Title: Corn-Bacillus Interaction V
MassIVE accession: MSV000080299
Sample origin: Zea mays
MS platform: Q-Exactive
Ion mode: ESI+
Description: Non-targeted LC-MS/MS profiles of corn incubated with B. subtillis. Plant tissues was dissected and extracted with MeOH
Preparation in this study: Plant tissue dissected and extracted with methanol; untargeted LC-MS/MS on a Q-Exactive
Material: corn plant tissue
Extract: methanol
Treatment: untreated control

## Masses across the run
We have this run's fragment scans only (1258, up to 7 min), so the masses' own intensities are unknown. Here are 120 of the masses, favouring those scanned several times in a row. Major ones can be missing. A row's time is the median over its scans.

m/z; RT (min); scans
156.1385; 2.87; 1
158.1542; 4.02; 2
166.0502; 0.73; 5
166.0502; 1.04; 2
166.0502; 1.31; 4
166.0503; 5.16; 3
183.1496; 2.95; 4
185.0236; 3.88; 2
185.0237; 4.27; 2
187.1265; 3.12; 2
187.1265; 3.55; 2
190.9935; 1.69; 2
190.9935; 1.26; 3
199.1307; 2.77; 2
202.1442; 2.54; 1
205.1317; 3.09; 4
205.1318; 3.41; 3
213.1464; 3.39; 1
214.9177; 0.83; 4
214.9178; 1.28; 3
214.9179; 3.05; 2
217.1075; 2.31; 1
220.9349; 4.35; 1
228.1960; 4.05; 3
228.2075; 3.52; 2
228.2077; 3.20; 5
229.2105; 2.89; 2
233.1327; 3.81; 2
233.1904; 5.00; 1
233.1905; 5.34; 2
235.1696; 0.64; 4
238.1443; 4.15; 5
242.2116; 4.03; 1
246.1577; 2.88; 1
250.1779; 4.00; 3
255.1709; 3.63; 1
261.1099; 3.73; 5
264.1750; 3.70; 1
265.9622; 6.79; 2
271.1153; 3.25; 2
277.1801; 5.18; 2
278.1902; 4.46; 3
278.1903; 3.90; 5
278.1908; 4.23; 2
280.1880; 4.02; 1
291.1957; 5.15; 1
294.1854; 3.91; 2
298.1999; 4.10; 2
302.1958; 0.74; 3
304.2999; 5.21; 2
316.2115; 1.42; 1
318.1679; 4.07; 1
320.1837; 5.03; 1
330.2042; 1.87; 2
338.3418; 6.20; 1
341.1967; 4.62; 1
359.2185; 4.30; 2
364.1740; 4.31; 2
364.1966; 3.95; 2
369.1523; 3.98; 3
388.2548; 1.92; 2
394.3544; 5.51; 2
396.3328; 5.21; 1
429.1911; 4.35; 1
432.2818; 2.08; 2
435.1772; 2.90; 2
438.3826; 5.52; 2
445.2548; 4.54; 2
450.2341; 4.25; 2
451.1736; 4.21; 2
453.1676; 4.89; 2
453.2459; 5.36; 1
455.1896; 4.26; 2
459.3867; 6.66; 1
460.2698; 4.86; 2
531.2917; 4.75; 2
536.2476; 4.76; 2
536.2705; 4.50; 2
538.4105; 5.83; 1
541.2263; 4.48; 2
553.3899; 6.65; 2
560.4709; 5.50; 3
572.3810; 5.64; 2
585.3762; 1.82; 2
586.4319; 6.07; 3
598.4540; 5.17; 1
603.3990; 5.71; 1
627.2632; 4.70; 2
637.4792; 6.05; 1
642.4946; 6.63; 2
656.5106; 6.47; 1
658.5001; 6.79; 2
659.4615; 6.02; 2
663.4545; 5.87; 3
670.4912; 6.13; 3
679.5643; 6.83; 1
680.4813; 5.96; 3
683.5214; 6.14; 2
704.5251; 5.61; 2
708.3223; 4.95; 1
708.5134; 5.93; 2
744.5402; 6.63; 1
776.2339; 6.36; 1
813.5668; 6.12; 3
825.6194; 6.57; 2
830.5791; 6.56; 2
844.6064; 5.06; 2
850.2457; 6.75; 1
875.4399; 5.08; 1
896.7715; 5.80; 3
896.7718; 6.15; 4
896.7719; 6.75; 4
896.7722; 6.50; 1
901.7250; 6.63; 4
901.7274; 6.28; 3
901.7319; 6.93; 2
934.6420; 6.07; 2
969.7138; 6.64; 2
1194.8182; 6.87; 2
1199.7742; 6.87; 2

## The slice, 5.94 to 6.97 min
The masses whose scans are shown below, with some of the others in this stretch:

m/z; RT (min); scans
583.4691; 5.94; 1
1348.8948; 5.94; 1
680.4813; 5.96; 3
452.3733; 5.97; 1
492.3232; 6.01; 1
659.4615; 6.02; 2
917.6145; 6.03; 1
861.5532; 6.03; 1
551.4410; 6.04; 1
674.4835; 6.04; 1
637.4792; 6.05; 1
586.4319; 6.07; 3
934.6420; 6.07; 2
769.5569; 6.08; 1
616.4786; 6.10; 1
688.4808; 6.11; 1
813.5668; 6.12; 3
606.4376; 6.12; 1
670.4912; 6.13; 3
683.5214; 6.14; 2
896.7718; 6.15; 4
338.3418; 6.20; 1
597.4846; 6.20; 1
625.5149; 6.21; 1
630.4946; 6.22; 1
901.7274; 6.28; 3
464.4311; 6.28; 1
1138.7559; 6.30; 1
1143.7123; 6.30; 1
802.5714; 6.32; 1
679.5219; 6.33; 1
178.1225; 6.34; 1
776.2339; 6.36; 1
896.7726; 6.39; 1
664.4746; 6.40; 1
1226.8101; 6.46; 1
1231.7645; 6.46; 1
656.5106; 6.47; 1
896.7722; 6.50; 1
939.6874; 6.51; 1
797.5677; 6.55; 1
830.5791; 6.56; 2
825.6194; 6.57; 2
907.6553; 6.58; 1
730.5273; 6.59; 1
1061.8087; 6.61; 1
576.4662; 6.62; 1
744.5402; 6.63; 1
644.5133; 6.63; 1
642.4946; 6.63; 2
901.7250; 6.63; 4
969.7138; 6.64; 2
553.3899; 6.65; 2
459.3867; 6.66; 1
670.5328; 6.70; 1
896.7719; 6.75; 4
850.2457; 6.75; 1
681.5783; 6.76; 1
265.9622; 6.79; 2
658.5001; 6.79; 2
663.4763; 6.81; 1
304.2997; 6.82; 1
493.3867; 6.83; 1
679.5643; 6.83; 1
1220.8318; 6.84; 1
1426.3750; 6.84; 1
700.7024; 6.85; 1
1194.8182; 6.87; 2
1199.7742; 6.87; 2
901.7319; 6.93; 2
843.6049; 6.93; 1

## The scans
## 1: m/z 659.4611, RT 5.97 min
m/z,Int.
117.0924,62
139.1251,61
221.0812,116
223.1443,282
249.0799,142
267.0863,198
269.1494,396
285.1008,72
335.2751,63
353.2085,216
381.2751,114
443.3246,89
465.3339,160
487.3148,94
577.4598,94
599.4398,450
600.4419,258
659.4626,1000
Mass differences fit C2H4O2 to 599.4398.

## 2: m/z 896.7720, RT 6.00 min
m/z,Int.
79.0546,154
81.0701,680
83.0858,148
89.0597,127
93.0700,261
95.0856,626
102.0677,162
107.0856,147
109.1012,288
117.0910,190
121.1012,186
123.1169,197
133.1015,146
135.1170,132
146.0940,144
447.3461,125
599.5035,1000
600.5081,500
[M+NH4]+ of TG 54:6, C57H98O6 (rule-based lipid annotation).
Fragment ions: 79.0546 = C6H7+; 81.0701 = C6H9+; 83.0858 = C6H11+; 93.0700 = C7H9+; 95.0856 = C7H11+; 107.0856 = C8H11+; 109.1012 = C8H13+; 117.0910 = C6H13O2+; 121.1012 = C9H13+; 123.1169 = C9H15+; 133.1015 = C10H13+; 135.1170 = C10H15+; 447.3461 = C28H47O4+; 599.5035 = C39H67O4+

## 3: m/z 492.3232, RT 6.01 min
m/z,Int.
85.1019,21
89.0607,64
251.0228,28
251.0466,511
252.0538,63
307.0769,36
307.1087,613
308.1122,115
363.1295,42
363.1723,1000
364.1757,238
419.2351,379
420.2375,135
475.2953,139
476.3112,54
Tentatively bis(2,4-ditert-butylphenyl) hydrogen phosphate, CC(C)(C)c1ccc(OP(=O)(O)Oc2ccc(C(C)(C)C)cc2C(C)(C)C)c(C(C)(C)C)c1 (C28H43O4P, [M+NH4]+). Class: Organic phosphoric acids and derivatives.
Possible structures for C28H43O4P [M+NH4]+ (probability): bis(2,4-ditert-butylphenyl) hydrogen phosphate, CC(C)(C)c1ccc(OP(=O)(O)Oc2ccc(C(C)(C)C)cc2C(C)(C)C)c(C(C)(C)C)c1 0.63; bis(2,6-ditert-butylphenyl) hydrogen phosphate, CC(C)(C)c1cccc(C(C)(C)C)c1OP(=O)(O)Oc1c(C(C)(C)C)cccc1C(C)(C)C 0.04; bis(3,5-ditert-butylphenyl) hydrogen phosphate, CC(C)(C)c1cc(OP(=O)(O)Oc2cc(C(C)(C)C)cc(C(C)(C)C)c2)cc(C(C)(C)C)c1 0.03; something else 0.30
Fragment ions: 251.0466 = C12H12O4P+; 307.1087 = C16H20O4P+ (loss of C12H27N); 363.1723 = C20H28O4P+ (loss of C8H19N); 419.2351 = C24H36O4P+ (loss of C4H11N); 475.2953 = C28H44O4P+ (loss of NH3)

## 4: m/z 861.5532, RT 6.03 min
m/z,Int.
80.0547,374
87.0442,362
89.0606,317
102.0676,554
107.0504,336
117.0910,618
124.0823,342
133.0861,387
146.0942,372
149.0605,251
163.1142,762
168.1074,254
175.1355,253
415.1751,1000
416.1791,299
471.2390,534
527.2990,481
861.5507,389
Small ions: 89.0606 C4H9O2+, 87.0442 C4H7O2+. Possible markers: 89.0606 (polyethylene glycol unit).

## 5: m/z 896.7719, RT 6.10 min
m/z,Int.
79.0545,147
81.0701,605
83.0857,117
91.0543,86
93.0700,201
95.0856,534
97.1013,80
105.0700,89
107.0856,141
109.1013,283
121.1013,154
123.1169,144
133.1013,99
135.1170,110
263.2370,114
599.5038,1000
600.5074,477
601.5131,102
Lipid: TG 54:6 (C57H98O6, [M+NH4]+).
Fragment ions: 79.0545 = C6H7+; 81.0701 = C6H9+; 83.0857 = C6H11+; 91.0543 = C7H7+; 93.0700 = C7H9+; 95.0856 = C7H11+; 97.1013 = C7H13+; 105.0700 = C8H9+; 107.0856 = C8H11+; 109.1013 = C8H13+; 121.1013 = C9H13+; 123.1169 = C9H15+; 133.1013 = C10H13+; 135.1170 = C10H15+; 263.2370 = C18H31O+; 599.5038 = C39H67O4+

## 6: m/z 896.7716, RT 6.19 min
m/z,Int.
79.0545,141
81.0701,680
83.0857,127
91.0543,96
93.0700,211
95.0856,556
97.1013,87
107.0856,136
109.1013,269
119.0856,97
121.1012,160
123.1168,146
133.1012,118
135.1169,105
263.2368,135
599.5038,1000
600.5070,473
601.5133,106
Level 3: TG 54:6 | C57H98O6 | [M+NH4]+.
Fragment ions: 79.0545 = C6H7+; 81.0701 = C6H9+; 83.0857 = C6H11+; 91.0543 = C7H7+; 93.0700 = C7H9+; 95.0856 = C7H11+; 97.1013 = C7H13+; 107.0856 = C8H11+; 109.1013 = C8H13+; 119.0856 = C9H11+; 121.1012 = C9H13+; 123.1168 = C9H15+; 133.1012 = C10H13+; 135.1169 = C10H15+; 263.2368 = C18H31O+; 599.5038 = C39H67O4+

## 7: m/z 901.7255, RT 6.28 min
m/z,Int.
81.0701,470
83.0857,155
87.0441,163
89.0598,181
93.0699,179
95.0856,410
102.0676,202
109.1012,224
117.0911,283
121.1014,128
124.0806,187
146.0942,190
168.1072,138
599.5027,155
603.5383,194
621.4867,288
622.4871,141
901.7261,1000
Best ion formula, uncertain: C57H98NaO6+.
Fragment ions: 81.0701 = C6H9+; 83.0857 = C6H11+; 87.0441 = C4H7O2+; 93.0699 = C7H9+; 95.0856 = C7H11+; 109.1012 = C8H13+; 117.0911 = C6H13O2+; 121.1014 = C9H13+; 603.5383 = C39H71O4+; 901.7261 = precursor

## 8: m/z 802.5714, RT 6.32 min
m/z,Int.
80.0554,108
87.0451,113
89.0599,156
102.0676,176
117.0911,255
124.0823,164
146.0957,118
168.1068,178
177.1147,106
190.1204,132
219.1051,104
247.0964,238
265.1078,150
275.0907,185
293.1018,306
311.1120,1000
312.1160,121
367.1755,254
Small ions: 146.0957 C10H12N+, 89.0599 C4H9O2+. Possible markers: 89.0599 (polyethylene glycol unit).

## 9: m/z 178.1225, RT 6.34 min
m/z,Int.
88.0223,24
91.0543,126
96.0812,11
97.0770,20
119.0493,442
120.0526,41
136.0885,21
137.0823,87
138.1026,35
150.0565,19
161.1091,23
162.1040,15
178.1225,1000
The ion is C11H16NO+.
Fragment ions: 91.0543 = C7H7+ (loss of C4H9NO); 119.0493 = C8H7O+ (loss of C3H9N); 178.1225 = precursor

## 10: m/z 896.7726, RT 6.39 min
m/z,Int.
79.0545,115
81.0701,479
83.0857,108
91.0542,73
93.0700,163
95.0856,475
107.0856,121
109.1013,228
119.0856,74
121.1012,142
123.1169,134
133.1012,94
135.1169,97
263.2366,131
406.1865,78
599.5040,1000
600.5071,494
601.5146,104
Lipid: TG 54:6 (C57H98O6, [M+NH4]+). Sum composition; the individual chains are not resolved.
Fragment ions: 79.0545 = C6H7+; 81.0701 = C6H9+; 83.0857 = C6H11+; 91.0542 = C7H7+; 93.0700 = C7H9+; 95.0856 = C7H11+; 107.0856 = C8H11+; 109.1013 = C8H13+; 119.0856 = C9H11+; 121.1012 = C9H13+; 123.1169 = C9H15+; 133.1012 = C10H13+; 135.1169 = C10H15+; 263.2366 = C18H31O+; 599.5040 = C39H67O4+

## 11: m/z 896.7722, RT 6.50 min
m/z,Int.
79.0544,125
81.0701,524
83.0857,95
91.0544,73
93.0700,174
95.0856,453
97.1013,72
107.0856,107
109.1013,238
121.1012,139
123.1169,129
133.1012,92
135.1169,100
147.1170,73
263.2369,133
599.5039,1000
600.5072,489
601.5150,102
Lipid: TG 54:6 (C57H98O6, [M+NH4]+).
Fragment ions: 79.0544 = C6H7+; 81.0701 = C6H9+; 83.0857 = C6H11+; 91.0544 = C7H7+; 93.0700 = C7H9+; 95.0856 = C7H11+; 97.1013 = C7H13+; 107.0856 = C8H11+; 109.1013 = C8H13+; 121.1012 = C9H13+; 123.1169 = C9H15+; 133.1012 = C10H13+; 135.1169 = C10H15+; 147.1170 = C11H15+; 263.2369 = C18H31O+; 599.5039 = C39H67O4+

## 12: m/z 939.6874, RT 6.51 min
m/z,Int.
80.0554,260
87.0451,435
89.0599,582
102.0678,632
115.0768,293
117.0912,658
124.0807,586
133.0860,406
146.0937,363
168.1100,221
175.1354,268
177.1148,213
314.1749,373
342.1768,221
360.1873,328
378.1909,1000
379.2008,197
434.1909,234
Small ions: 89.0599 C4H9O2+, 87.0451 C4H7O2+. Possible markers: 89.0599 (polyethylene glycol unit).

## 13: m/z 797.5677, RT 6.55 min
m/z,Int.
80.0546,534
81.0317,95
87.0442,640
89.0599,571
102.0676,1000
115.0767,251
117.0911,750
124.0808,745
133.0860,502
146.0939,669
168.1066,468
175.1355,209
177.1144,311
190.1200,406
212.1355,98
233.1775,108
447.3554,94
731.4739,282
Small ions: 89.0599 C4H9O2+, 87.0442 C4H7O2+. Possible markers: 89.0599 (polyethylene glycol unit).

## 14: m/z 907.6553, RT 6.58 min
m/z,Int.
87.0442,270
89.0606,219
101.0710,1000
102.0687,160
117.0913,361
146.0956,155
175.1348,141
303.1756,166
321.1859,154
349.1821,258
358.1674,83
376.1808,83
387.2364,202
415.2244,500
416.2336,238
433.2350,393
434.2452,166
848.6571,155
Small ions: 117.0913 C6H13O2+, 101.0710 C4H9N2O+, 89.0606 C4H9O2+, 87.0442 C4H7O2+. Possible markers: 89.0606 (polyethylene glycol unit).

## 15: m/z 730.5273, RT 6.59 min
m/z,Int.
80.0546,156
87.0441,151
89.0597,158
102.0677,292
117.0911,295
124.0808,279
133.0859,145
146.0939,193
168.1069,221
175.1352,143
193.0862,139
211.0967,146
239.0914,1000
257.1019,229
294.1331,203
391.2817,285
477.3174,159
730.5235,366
Small ions: 89.0597 C4H9O2+, 87.0441 C4H7O2+. Possible markers: 89.0597 (polyethylene glycol unit).

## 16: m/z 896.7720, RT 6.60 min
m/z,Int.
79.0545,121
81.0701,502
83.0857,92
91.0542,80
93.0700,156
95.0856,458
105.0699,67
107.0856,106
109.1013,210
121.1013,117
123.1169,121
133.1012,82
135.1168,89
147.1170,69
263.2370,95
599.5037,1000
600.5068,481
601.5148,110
[M+NH4]+ of TG 54:6, C57H98O6 (rule-based lipid annotation). Only the total of carbons and double bonds is known.
Fragment ions: 79.0545 = C6H7+; 81.0701 = C6H9+; 83.0857 = C6H11+; 91.0542 = C7H7+; 93.0700 = C7H9+; 95.0856 = C7H11+; 105.0699 = C8H9+; 107.0856 = C8H11+; 109.1013 = C8H13+; 121.1013 = C9H13+; 123.1169 = C9H15+; 133.1012 = C10H13+; 135.1168 = C10H15+; 147.1170 = C11H15+; 263.2370 = C18H31O+; 599.5037 = C39H67O4+

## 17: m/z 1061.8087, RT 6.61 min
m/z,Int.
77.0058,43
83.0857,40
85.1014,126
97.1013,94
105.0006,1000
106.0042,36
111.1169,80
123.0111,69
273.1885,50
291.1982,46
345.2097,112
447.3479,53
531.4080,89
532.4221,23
Best ion formula, uncertain: C60H117O10S2+.
Fragment ions: 77.0058 = C2H5OS+; 83.0857 = C6H11+; 85.1014 = C6H13+; 97.1013 = C7H13+; 105.0006 = C3H5O2S+; 111.1169 = C8H15+; 123.0111 = C3H7O3S+; 273.1885 = C15H29O2S+; 291.1982 = C15H31O3S+; 345.2097 = C18H33O4S+; 447.3479 = C28H47O4+

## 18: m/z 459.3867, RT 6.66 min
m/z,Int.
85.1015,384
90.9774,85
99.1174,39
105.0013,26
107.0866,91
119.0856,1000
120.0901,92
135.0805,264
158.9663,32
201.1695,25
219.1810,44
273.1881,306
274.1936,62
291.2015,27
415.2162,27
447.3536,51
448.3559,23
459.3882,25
Tentative formulas, best first: C27H55O3S+ 0.25. Small ions: 119.0856 C9H11+, 85.1015 C6H13+.

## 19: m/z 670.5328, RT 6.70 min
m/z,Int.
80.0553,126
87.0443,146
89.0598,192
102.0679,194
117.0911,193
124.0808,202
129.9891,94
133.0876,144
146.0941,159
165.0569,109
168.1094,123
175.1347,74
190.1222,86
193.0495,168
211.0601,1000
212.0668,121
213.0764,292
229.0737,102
Small ions: 89.0598 C4H9O2+, 87.0443 C4H7O2+. Possible markers: 89.0598 (polyethylene glycol unit).

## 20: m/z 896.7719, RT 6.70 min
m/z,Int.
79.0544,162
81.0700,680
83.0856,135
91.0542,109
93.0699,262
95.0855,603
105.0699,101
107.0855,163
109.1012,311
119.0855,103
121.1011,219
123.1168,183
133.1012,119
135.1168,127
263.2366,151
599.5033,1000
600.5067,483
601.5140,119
Lipid: TG 54:6 (C57H98O6, [M+NH4]+).
Fragment ions: 79.0544 = C6H7+; 81.0700 = C6H9+; 83.0856 = C6H11+; 91.0542 = C7H7+; 93.0699 = C7H9+; 95.0855 = C7H11+; 105.0699 = C8H9+; 107.0855 = C8H11+; 109.1012 = C8H13+; 119.0855 = C9H11+; 121.1011 = C9H13+; 123.1168 = C9H15+; 133.1012 = C10H13+; 135.1168 = C10H15+; 263.2366 = C18H31O+; 599.5033 = C39H67O4+

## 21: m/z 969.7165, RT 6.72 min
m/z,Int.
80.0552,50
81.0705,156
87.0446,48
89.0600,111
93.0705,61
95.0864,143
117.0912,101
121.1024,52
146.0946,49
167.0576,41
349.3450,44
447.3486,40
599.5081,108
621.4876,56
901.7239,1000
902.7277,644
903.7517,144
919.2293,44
Small ions: 117.0912 C6H13O2+, 95.0864 C7H11+, 93.0705 C7H9+, 89.0600 C4H9O2+, 81.0705 C6H9+.

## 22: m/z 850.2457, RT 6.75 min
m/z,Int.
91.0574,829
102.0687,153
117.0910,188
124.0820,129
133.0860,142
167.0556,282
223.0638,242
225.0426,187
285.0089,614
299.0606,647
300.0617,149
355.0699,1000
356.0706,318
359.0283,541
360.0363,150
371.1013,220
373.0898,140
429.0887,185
Likely siloxane background ion.

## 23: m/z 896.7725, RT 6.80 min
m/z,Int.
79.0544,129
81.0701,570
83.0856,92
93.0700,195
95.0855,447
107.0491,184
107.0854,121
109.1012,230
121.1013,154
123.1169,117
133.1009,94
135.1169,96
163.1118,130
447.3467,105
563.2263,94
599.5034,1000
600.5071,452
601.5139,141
Level 3: TG 54:6 | C57H98O6 | [M+NH4]+. Sum composition; the individual chains are not resolved.
Fragment ions: 79.0544 = C6H7+; 81.0701 = C6H9+; 83.0856 = C6H11+; 93.0700 = C7H9+; 95.0855 = C7H11+; 107.0491 = C7H7O+; 107.0854 = C8H11+; 109.1012 = C8H13+; 121.1013 = C9H13+; 123.1169 = C9H15+; 133.1009 = C10H13+; 135.1169 = C10H15+; 163.1118 = C11H15O+; 447.3467 = C28H47O4+; 599.5034 = C39H67O4+

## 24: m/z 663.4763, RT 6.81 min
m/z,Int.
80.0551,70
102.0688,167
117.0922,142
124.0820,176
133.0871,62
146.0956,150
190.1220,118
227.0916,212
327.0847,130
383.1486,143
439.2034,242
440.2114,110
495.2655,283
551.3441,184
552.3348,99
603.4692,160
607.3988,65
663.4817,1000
Unassigned.

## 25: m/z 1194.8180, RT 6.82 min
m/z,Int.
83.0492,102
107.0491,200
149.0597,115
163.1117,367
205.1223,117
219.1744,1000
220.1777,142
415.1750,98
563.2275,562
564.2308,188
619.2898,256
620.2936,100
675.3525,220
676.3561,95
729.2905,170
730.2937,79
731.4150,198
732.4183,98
[M+NH4]+ of C73H108O12, probably Antioxidant 1010, CC(C)(C)c1cc(CCC(=O)OCC(COC(=O)CCc2cc(C(C)(C)C)c(O)c(C(C)(C)C)c2)(COC(=O)CCc2cc(C(C)(C)C)c(O)c(C(C)(C)C)c2)COC(=O)CCc2cc(C(C)(C)C)c(O)c(C(C)(C)C)c2)cc(C(C)(C)C)c1O.
Possible structures for C73H108O12 [M+NH4]+ (probability): Antioxidant 1010, CC(C)(C)c1cc(CCC(=O)OCC(COC(=O)CCc2cc(C(C)(C)C)c(O)c(C(C)(C)C)c2)(COC(=O)CCc2cc(C(C)(C)C)c(O)c(C(C)(C)C)c2)COC(=O)CCc2cc(C(C)(C)C)c(O)c(C(C)(C)C)c2)cc(C(C)(C)C)c1O 0.84; something else 0.16
Fragment ions: 83.0492 = C5H7O+; 107.0491 = C7H7O+ hydroxybenzyl; 149.0597 = C9H9O2+; 163.1117 = C11H15O+; 205.1223 = C13H17O2+; 219.1744 = C15H23O+ (piece *Cc1cc(C(C)(C)C)c(O)c(C(C)(C)C)c1); 415.1750 = C23H27O7+; 675.3525 = C40H51O9+; 729.2905 = C41H45O12+; 731.4150 = C44H59O9+

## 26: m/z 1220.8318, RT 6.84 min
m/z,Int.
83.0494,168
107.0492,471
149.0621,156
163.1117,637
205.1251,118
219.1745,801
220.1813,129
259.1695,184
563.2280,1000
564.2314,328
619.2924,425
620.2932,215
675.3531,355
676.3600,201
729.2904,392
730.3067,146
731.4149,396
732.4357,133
Small ions: 83.0494 C5H7O+.

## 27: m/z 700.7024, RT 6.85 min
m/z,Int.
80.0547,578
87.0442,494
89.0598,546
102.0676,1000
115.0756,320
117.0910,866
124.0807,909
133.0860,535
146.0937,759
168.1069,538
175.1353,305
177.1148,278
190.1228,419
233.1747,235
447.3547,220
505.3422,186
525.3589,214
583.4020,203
Small ions: 89.0598 C4H9O2+, 87.0442 C4H7O2+. Possible markers: 89.0598 (polyethylene glycol unit).

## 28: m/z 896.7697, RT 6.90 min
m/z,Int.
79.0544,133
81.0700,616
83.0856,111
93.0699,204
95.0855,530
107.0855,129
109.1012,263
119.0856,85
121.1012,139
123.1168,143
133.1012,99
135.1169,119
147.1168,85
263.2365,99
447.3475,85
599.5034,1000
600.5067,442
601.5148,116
triacylglycerol; TG 54:6; C57H98O6; [M+NH4]+.
Fragment ions: 79.0544 = C6H7+; 81.0700 = C6H9+; 83.0856 = C6H11+; 93.0699 = C7H9+; 95.0855 = C7H11+; 107.0855 = C8H11+; 109.1012 = C8H13+; 119.0856 = C9H11+; 121.1012 = C9H13+; 123.1168 = C9H15+; 133.1012 = C10H13+; 135.1169 = C10H15+; 147.1168 = C11H15+; 263.2365 = C18H31O+; 447.3475 = C28H47O4+; 599.5034 = C39H67O4+

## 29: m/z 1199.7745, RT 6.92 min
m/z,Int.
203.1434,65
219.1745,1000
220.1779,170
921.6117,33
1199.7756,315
Appears at about the same time as scan 25, and the two masses fit one molecule, C73H108O12, as [M+NH4]+ there and [M+Na]+ here. [M+Na]+ of C73H108O12: Antioxidant 1010, CC(C)(C)c1cc(CCC(=O)OCC(COC(=O)CCc2cc(C(C)(C)C)c(O)c(C(C)(C)C)c2)(COC(=O)CCc2cc(C(C)(C)C)c(O)c(C(C)(C)C)c2)COC(=O)CCc2cc(C(C)(C)C)c(O)c(C(C)(C)C)c2)cc(C(C)(C)C)c1O.
Possible structures for C73H108O12 [M+Na]+ (probability): Antioxidant 1010, CC(C)(C)c1cc(CCC(=O)OCC(COC(=O)CCc2cc(C(C)(C)C)c(O)c(C(C)(C)C)c2)(COC(=O)CCc2cc(C(C)(C)C)c(O)c(C(C)(C)C)c2)COC(=O)CCc2cc(C(C)(C)C)c(O)c(C(C)(C)C)c2)cc(C(C)(C)C)c1O 0.96; something else 0.04
Fragment ions: 203.1434 = C14H19O+; 219.1745 = C15H23O+ (piece *Cc1cc(C(C)(C)C)c(O)c(C(C)(C)C)c1); 1199.7756 = precursor

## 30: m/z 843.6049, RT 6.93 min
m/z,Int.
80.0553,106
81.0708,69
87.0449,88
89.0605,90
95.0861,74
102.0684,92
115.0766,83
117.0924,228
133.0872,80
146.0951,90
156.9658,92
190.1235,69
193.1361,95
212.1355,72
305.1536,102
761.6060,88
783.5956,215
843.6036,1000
Small ions: 95.0861 C7H11+, 89.0605 C4H9O2+, 87.0449 C4H7O2+, 81.0708 C6H9+. Possible markers: 89.0605 (polyethylene glycol unit).

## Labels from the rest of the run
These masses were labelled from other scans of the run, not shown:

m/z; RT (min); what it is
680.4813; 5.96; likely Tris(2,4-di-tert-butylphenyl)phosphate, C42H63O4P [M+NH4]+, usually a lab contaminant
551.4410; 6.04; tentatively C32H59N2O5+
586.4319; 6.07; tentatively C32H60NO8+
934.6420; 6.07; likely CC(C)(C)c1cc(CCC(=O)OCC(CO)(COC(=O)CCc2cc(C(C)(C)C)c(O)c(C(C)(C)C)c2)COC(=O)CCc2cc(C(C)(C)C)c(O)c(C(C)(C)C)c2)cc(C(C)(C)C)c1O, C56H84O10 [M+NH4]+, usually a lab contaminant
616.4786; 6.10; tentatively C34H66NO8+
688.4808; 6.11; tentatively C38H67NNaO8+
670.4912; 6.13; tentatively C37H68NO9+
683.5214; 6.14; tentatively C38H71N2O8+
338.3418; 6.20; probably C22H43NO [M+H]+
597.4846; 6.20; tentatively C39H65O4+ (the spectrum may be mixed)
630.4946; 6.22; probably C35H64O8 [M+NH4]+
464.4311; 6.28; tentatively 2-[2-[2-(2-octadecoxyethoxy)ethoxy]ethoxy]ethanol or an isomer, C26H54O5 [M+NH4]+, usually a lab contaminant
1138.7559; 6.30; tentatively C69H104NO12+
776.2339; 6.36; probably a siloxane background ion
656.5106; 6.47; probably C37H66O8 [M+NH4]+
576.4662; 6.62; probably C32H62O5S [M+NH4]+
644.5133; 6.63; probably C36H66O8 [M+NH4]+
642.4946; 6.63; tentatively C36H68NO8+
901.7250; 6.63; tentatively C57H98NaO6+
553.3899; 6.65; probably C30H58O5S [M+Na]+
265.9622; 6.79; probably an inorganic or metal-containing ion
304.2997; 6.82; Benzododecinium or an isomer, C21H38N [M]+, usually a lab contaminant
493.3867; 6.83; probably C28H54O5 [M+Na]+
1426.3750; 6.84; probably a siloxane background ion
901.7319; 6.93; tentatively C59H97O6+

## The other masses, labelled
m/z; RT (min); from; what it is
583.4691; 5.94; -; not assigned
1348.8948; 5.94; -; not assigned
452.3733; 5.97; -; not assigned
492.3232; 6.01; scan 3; tentatively bis(2,4-ditert-butylphenyl) hydrogen phosphate, C28H43O4P [M+NH4]+, usually a lab contaminant
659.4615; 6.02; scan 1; not assigned
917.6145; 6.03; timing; probably [M+H]+ of the molecule that gives 934.6420 (C56H84O10), usually a lab contaminant
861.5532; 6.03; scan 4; not assigned
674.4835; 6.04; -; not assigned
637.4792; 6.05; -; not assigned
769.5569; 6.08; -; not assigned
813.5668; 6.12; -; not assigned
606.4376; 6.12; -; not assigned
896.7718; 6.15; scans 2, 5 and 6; TG 54:6, C57H98O6 [M+NH4]+
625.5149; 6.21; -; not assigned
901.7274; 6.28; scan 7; tentatively C57H98NaO6+
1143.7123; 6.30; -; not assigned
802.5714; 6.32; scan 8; not assigned
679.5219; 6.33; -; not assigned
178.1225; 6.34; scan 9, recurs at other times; C11H16NO+ (perhaps background, or a peak's tail)
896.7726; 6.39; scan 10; TG 54:6, C57H98O6 [M+NH4]+
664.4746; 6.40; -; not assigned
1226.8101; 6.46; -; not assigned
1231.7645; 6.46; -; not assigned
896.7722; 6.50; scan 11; TG 54:6, C57H98O6 [M+NH4]+
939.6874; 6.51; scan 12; not assigned
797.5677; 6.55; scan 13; not assigned
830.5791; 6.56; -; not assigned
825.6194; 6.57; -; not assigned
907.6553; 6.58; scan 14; not assigned
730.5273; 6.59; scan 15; not assigned
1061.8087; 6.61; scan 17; tentatively C60H117O10S2+
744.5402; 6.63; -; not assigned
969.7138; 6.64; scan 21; not assigned
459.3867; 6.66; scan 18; not assigned
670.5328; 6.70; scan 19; not assigned
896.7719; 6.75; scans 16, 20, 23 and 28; TG 54:6, C57H98O6 [M+NH4]+
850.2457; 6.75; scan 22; probably a siloxane background ion
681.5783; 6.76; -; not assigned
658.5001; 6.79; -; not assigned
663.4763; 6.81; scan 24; not assigned
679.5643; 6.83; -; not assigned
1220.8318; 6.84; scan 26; not assigned
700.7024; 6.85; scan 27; not assigned
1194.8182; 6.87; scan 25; likely Antioxidant 1010, C73H108O12 [M+NH4]+, usually a lab contaminant
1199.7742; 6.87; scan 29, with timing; probably [M+Na]+ of the molecule that gives 1194.8182 (likely Antioxidant 1010), usually a lab contaminant
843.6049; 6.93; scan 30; not assigned

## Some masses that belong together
- At 6.07 min, 2 masses probably come from one molecule, likely CC(C)(C)c1cc(CCC(=O)OCC(CO)(COC(=O)CCc2cc(C(C)(C)C)c(O)c(C(C)(C)C)c2)COC(=O)CCc2cc(C(C)(C)C)c(O)c(C(C)(C)C)c2)cc(C(C)(C)C)c1O (C56H84O10), usually a lab contaminant: 934.6420 [M+NH4]+ and 917.6145 [M+H]+.
- At 6.87 min, 2 masses probably come from one molecule, likely Antioxidant 1010 (C73H108O12), usually a lab contaminant: 1194.8182 [M+NH4]+ and 1199.7742 [M+Na]+.